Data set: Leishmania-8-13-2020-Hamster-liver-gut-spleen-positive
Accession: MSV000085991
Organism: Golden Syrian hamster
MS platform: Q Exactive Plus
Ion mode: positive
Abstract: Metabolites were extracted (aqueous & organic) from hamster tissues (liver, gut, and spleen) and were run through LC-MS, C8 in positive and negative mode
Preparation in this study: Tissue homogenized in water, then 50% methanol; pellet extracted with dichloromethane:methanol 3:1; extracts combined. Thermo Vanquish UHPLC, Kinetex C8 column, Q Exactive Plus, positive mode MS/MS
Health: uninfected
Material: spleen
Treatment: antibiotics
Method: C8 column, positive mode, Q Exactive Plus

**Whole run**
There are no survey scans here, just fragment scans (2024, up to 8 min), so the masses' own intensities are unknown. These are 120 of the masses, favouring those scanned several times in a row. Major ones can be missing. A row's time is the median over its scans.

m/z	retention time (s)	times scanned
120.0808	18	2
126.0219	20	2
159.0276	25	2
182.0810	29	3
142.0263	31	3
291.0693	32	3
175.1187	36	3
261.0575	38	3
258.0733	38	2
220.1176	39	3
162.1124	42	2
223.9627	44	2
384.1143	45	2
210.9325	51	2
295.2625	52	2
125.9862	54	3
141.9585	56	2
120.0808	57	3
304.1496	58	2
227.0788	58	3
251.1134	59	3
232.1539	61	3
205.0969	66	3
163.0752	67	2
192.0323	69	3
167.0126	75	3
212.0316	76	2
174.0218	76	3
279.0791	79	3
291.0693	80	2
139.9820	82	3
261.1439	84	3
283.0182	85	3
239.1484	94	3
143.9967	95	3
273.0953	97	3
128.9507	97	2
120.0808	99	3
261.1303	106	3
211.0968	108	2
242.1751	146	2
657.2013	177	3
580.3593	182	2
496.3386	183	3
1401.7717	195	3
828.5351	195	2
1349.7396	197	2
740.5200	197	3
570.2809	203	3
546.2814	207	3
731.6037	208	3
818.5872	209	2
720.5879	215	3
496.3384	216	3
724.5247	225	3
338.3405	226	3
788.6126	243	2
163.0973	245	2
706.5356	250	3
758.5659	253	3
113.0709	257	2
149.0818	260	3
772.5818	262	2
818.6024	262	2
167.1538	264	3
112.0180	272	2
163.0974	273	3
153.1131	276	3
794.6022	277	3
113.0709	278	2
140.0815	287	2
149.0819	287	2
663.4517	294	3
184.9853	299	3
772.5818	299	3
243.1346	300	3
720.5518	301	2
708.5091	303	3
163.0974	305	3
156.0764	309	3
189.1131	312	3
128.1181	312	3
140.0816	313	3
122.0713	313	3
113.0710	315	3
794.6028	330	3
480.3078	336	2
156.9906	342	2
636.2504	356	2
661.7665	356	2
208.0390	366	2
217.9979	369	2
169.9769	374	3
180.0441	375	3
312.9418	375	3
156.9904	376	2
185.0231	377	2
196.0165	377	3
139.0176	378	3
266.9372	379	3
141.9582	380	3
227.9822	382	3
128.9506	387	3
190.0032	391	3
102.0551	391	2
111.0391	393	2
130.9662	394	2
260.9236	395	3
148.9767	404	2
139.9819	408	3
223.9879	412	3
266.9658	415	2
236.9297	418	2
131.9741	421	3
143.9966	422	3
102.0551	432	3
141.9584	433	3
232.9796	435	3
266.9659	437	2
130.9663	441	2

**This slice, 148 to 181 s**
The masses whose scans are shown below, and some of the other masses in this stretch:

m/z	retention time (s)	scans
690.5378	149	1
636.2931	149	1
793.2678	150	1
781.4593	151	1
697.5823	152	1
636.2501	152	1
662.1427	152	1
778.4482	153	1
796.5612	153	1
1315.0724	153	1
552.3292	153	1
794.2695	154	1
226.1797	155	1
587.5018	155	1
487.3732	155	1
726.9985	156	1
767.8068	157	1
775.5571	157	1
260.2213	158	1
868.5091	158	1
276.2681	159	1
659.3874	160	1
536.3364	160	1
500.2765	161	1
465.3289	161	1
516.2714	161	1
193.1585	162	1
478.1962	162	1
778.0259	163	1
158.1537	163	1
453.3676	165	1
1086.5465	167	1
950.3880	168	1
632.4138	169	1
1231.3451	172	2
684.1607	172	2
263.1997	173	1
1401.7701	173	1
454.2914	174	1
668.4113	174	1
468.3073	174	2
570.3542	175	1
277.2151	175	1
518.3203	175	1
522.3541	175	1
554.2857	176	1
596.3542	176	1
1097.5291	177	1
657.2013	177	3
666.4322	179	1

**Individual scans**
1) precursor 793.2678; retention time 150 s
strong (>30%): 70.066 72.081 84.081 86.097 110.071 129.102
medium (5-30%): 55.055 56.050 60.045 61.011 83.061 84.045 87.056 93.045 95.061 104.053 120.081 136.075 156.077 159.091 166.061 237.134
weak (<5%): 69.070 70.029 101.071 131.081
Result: By mass alone: 159.091 C10H11N2+, 156.077 C6H10N3O2+, 120.081 C8H10N+, 95.061 C5H7N2+, 93.045 C5H5N2+, 87.056 C3H7N2O+, 86.097 C5H12N+, 84.081 C5H10N+, 84.045 C4H6NO+, 83.061 C4H7N2+, 72.081 C4H10N+, 70.066 C4H8N+, 60.045 C2H6NO+, 56.050 C3H6N+, 55.055 C4H7+.

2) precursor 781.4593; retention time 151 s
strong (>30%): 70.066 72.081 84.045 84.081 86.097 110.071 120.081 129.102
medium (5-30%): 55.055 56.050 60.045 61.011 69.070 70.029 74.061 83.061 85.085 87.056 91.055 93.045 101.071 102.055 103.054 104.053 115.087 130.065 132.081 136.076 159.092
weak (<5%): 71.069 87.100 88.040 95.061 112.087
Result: By mass alone: 159.092 C10H11N2+, 132.081 C9H10N+, 130.065 C9H8N+, 120.081 C8H10N+, 115.087 C5H11N2O+, 103.054 C8H7+, 102.055 C4H8NO2+, 101.071 C4H9N2O+, 93.045 C5H5N2+, 91.055 C7H7+, 87.056 C3H7N2O+, 86.097 C5H12N+, 84.081 C5H10N+, 84.045 C4H6NO+, 83.061 C4H7N2+, 74.061 C3H8NO+, 72.081 C4H10N+, 70.066 C4H8N+, 70.029 C3H4NO+, 69.070 C5H9+, 60.045 C2H6NO+, 56.050 C3H6N+, 55.055 C4H7+.

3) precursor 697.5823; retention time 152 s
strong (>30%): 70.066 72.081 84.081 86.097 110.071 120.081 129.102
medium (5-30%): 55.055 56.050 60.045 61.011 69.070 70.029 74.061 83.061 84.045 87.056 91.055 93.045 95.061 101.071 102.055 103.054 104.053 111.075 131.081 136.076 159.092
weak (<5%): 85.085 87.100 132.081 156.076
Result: By mass alone: 159.092 C10H11N2+, 131.081 C5H11N2O2+, 120.081 C8H10N+, 103.054 C8H7+, 102.055 C4H8NO2+, 101.071 C4H9N2O+, 95.061 C5H7N2+, 93.045 C5H5N2+, 91.055 C7H7+, 87.056 C3H7N2O+, 86.097 C5H12N+, 84.081 C5H10N+, 84.045 C4H6NO+, 83.061 C4H7N2+, 74.061 C3H8NO+, 72.081 C4H10N+, 70.066 C4H8N+, 70.029 C3H4NO+, 69.070 C5H9+, 60.045 C2H6NO+, 56.050 C3H6N+, 55.055 C4H7+.

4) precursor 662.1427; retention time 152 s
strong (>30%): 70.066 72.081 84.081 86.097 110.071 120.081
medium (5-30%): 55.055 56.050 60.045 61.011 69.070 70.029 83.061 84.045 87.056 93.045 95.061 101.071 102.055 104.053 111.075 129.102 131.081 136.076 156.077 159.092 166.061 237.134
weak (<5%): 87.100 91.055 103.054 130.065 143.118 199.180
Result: By mass alone: 159.092 C10H11N2+, 156.077 C6H10N3O2+, 131.081 C5H11N2O2+, 120.081 C8H10N+, 102.055 C4H8NO2+, 101.071 C4H9N2O+, 95.061 C5H7N2+, 93.045 C5H5N2+, 87.056 C3H7N2O+, 86.097 C5H12N+, 84.081 C5H10N+, 84.045 C4H6NO+, 83.061 C4H7N2+, 72.081 C4H10N+, 70.066 C4H8N+, 70.029 C3H4NO+, 69.070 C5H9+, 60.045 C2H6NO+, 56.050 C3H6N+, 55.055 C4H7+.

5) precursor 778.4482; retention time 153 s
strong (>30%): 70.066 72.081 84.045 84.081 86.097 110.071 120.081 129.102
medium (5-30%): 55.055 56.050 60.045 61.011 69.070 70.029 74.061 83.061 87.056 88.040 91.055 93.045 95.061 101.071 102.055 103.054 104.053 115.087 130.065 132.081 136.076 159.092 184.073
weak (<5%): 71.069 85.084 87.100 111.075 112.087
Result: Best ion formula, uncertain: C36H60N9O10+. (p = 0.54).
Assigned peaks:
  159.092 C10H11N2+
  136.076 C8H10NO+
  132.081 C9H10N+
  130.065 C9H8N+
  129.102 C6H13N2O+
  120.081 C8H10N+
  115.087 C5H11N2O+
  112.087 C5H10N3+
  110.071 C5H8N3+
  103.054 C8H7+
  102.055 C4H8NO2+
  101.071 C4H9N2O+
  95.061 C5H7N2+
  93.045 C5H5N2+
  91.055 C7H7+
  88.040 C3H6NO2+
  87.056 C3H7N2O+
  86.097 C5H12N+
  84.081 C5H10N+
  84.045 C4H6NO+
  83.061 C4H7N2+
  74.061 C3H8NO+
  72.081 C4H10N+
  70.066 C4H8N+
  70.029 C3H4NO+
  69.070 C5H9+
  60.045 C2H6NO+
  56.050 C3H6N+
  55.055 C4H7+

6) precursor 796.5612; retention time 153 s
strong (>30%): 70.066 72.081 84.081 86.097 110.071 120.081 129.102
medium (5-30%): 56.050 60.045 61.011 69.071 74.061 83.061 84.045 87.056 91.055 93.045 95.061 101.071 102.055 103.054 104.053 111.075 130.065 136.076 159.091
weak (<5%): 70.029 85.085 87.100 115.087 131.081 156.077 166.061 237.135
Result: By mass alone: 159.091 C10H11N2+, 130.065 C9H8N+, 120.081 C8H10N+, 103.054 C8H7+, 102.055 C4H8NO2+, 101.071 C4H9N2O+, 95.061 C5H7N2+, 93.045 C5H5N2+, 91.055 C7H7+, 87.056 C3H7N2O+, 86.097 C5H12N+, 84.081 C5H10N+, 84.045 C4H6NO+, 83.061 C4H7N2+, 74.061 C3H8NO+, 72.081 C4H10N+, 70.066 C4H8N+, 69.071 C5H9+, 60.045 C2H6NO+, 56.050 C3H6N+.

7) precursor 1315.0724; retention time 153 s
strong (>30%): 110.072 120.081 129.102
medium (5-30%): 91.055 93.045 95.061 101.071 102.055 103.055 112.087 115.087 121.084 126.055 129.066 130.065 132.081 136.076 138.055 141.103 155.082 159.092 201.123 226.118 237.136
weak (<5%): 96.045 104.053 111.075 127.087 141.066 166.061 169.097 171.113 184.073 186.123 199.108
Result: By mass alone: 159.092 C10H11N2+, 132.081 C9H10N+, 130.065 C9H8N+, 129.066 C5H9N2O2+, 120.081 C8H10N+, 115.087 C5H11N2O+, 103.055 C8H7+, 102.055 C4H8NO2+, 101.071 C4H9N2O+, 95.061 C5H7N2+, 93.045 C5H5N2+, 91.055 C7H7+.

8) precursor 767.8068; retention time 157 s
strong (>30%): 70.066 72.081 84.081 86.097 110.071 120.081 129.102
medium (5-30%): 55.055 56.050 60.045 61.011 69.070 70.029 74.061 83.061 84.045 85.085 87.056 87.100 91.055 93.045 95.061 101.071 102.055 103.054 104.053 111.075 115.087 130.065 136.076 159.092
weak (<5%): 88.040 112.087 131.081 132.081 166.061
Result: By mass alone: 159.092 C10H11N2+, 130.065 C9H8N+, 120.081 C8H10N+, 115.087 C5H11N2O+, 103.054 C8H7+, 102.055 C4H8NO2+, 101.071 C4H9N2O+, 95.061 C5H7N2+, 93.045 C5H5N2+, 91.055 C7H7+, 87.056 C3H7N2O+, 86.097 C5H12N+, 84.081 C5H10N+, 84.045 C4H6NO+, 83.061 C4H7N2+, 74.061 C3H8NO+, 72.081 C4H10N+, 70.066 C4H8N+, 70.029 C3H4NO+, 69.070 C5H9+, 60.045 C2H6NO+, 56.050 C3H6N+, 55.055 C4H7+.

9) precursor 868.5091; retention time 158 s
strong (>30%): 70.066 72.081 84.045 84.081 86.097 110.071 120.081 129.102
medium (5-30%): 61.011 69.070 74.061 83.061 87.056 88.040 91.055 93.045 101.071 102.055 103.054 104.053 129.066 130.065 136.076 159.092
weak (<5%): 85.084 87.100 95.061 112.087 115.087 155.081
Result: By mass alone: 159.092 C10H11N2+, 130.065 C9H8N+, 129.066 C5H9N2O2+, 120.081 C8H10N+, 103.054 C8H7+, 102.055 C4H8NO2+, 101.071 C4H9N2O+, 93.045 C5H5N2+, 91.055 C7H7+, 88.040 C3H6NO2+, 87.056 C3H7N2O+, 86.097 C5H12N+, 84.081 C5H10N+, 84.045 C4H6NO+, 83.061 C4H7N2+, 74.061 C3H8NO+, 72.081 C4H10N+, 70.066 C4H8N+, 69.070 C5H9+.

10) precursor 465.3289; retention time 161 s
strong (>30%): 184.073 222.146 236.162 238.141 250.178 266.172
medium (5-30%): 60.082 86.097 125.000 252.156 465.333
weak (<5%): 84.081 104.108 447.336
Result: By mass alone: 86.097 C5H12N+, 60.082 C3H10N+.

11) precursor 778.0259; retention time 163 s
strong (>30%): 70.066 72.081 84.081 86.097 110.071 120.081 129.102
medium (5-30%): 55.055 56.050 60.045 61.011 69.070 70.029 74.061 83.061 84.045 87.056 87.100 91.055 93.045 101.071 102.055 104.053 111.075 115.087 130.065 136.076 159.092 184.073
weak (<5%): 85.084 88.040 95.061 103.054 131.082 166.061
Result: By mass alone: 159.092 C10H11N2+, 130.065 C9H8N+, 120.081 C8H10N+, 115.087 C5H11N2O+, 102.055 C4H8NO2+, 101.071 C4H9N2O+, 93.045 C5H5N2+, 91.055 C7H7+, 87.056 C3H7N2O+, 86.097 C5H12N+, 84.081 C5H10N+, 84.045 C4H6NO+, 83.061 C4H7N2+, 74.061 C3H8NO+, 72.081 C4H10N+, 70.066 C4H8N+, 70.029 C3H4NO+, 69.070 C5H9+, 60.045 C2H6NO+, 56.050 C3H6N+, 55.055 C4H7+.

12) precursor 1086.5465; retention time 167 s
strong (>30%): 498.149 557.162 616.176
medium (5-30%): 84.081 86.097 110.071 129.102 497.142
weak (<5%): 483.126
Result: By mass alone: 86.097 C5H12N+, 84.081 C5H10N+.

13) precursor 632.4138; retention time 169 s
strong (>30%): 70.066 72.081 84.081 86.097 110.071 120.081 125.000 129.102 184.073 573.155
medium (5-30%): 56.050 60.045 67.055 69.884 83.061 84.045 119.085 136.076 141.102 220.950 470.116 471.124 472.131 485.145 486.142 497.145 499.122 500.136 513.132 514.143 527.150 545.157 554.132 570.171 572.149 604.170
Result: By mass alone: 120.081 C8H10N+, 119.085 C9H11+, 86.097 C5H12N+, 84.081 C5H10N+, 84.045 C4H6NO+, 83.061 C4H7N2+, 72.081 C4H10N+, 70.066 C4H8N+, 67.055 C5H7+, 60.045 C2H6NO+, 56.050 C3H6N+.

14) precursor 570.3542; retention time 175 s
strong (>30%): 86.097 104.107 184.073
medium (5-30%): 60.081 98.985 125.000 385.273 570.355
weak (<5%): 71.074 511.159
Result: lysophosphatidylcholine; LPC 22:5; C30H52NO7P; [M+H]+. Double-bond position and branching are not determined.
Assigned peaks:
  570.355 C30H53NO7P+ precursor
  184.073 C5H15NO4P+
  125.000 C2H6O4P+
  104.107 C5H14NO+
  98.985 H4O4P+
  86.097 C5H12N+
  60.081 C3H10N+

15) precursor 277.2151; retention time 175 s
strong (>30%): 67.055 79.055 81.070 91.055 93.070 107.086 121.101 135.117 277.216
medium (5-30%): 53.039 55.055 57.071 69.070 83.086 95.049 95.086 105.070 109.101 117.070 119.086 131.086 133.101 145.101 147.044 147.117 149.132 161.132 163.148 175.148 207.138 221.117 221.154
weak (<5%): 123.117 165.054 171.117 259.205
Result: Composition C18H29O2+; not identified further. (p = 1.00).
Assigned peaks:
  277.216 C18H29O2+ precursor
  259.205 C18H27O+
  221.154 C14H21O2+
  207.138 C13H19O2+
  175.148 C13H19+
  163.148 C12H19+
  161.132 C12H17+
  149.132 C11H17+
  147.117 C11H15+
  145.101 C11H13+
  135.117 C10H15+
  133.101 C10H13+
  131.086 C10H11+
  123.117 C9H15+
  121.101 C9H13+
  119.086 C9H11+
  117.070 C9H9+
  109.101 C8H13+
  107.086 C8H11+
  105.070 C8H9+
  95.086 C7H11+
  95.049 C6H7O+
  93.070 C7H9+
  91.055 C7H7+
  83.086 C6H11+
  81.070 C6H9+
  79.055 C6H7+
  69.070 C5H9+
  67.055 C5H7+
  57.071 C4H9+
  55.055 C4H7+
  53.039 C4H5+

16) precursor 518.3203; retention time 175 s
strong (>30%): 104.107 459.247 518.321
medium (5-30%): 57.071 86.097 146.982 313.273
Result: [M+Na]+ of LPC 16:0, C24H50NO7P; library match, given at the level the spectrum supports. Branching and the place of the chain on the backbone are not determined. Belongs to lysophosphatidylcholine.
Assigned peaks:
  518.321 C24H50NNaO7P+ precursor
  459.247 C21H41NaO7P+
  313.273 C19H37O3+
  146.982 C2H5NaO4P+
  104.107 C5H14NO+
  86.097 C5H12N+
  57.071 C4H9+

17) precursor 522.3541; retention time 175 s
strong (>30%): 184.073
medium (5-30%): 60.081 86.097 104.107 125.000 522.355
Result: lysophosphatidylcholine; LPC 18:1; C26H52NO7P; [M+H]+.
Assigned peaks:
  522.355 C26H53NO7P+ precursor
  184.073 C5H15NO4P+
  125.000 C2H6O4P+
  104.107 C5H14NO+
  86.097 C5H12N+
  60.081 C3H10N+

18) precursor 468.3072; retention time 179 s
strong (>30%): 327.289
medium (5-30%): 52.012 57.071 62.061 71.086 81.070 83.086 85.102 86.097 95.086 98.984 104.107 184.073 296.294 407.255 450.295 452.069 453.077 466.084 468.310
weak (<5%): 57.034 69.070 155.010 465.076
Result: Composition C22H47NO7P+; not identified further. (p = 1.00). Class: Glycerophospholipids.
Assigned peaks:
  468.310 C22H47NO7P+ precursor
  407.255 C20H40O6P+
  327.289 C20H39O3+
  296.294 C19H38NO+
  184.073 C5H15NO4P+
  155.010 C3H8O5P+
  104.107 C5H14NO+
  98.984 H4O4P+
  95.086 C7H11+
  86.097 C5H12N+
  85.102 C6H13+
  83.086 C6H11+
  81.070 C6H9+
  71.086 C5H11+
  69.070 C5H9+
  62.061 C2H8NO+
  57.071 C4H9+
  57.034 C3H5O+

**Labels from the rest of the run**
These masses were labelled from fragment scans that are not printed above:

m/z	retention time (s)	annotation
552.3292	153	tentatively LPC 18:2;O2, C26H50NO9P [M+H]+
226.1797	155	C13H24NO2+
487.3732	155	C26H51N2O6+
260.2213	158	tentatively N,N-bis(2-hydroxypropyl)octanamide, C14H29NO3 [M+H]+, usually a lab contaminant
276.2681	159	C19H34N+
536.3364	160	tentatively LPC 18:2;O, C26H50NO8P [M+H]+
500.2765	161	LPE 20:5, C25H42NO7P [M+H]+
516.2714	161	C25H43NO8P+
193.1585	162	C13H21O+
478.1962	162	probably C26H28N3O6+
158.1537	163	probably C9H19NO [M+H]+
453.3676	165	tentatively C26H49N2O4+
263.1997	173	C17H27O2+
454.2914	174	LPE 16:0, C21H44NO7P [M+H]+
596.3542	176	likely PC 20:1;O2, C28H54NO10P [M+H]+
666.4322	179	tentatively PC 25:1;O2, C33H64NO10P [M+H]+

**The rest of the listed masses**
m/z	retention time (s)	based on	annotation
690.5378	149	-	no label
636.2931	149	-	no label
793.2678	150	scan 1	no label
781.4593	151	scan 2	no label
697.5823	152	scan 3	no label
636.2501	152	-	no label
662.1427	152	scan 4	no label
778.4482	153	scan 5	tentatively C36H60N9O10+
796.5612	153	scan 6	no label
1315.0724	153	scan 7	no label
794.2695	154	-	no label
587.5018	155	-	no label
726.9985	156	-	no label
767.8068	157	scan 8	no label
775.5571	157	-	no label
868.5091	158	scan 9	no label
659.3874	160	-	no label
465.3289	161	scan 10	no label
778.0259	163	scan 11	no label
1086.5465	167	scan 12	no label
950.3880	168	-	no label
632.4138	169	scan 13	no label
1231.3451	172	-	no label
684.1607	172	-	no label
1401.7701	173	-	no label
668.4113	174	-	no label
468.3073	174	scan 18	C22H47NO7P+
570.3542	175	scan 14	LPC 22:5, C30H52NO7P [M+H]+
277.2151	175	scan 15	C18H29O2+
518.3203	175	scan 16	putatively LPC 16:0, C24H50NO7P [M+Na]+
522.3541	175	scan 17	LPC 18:1, C26H52NO7P [M+H]+
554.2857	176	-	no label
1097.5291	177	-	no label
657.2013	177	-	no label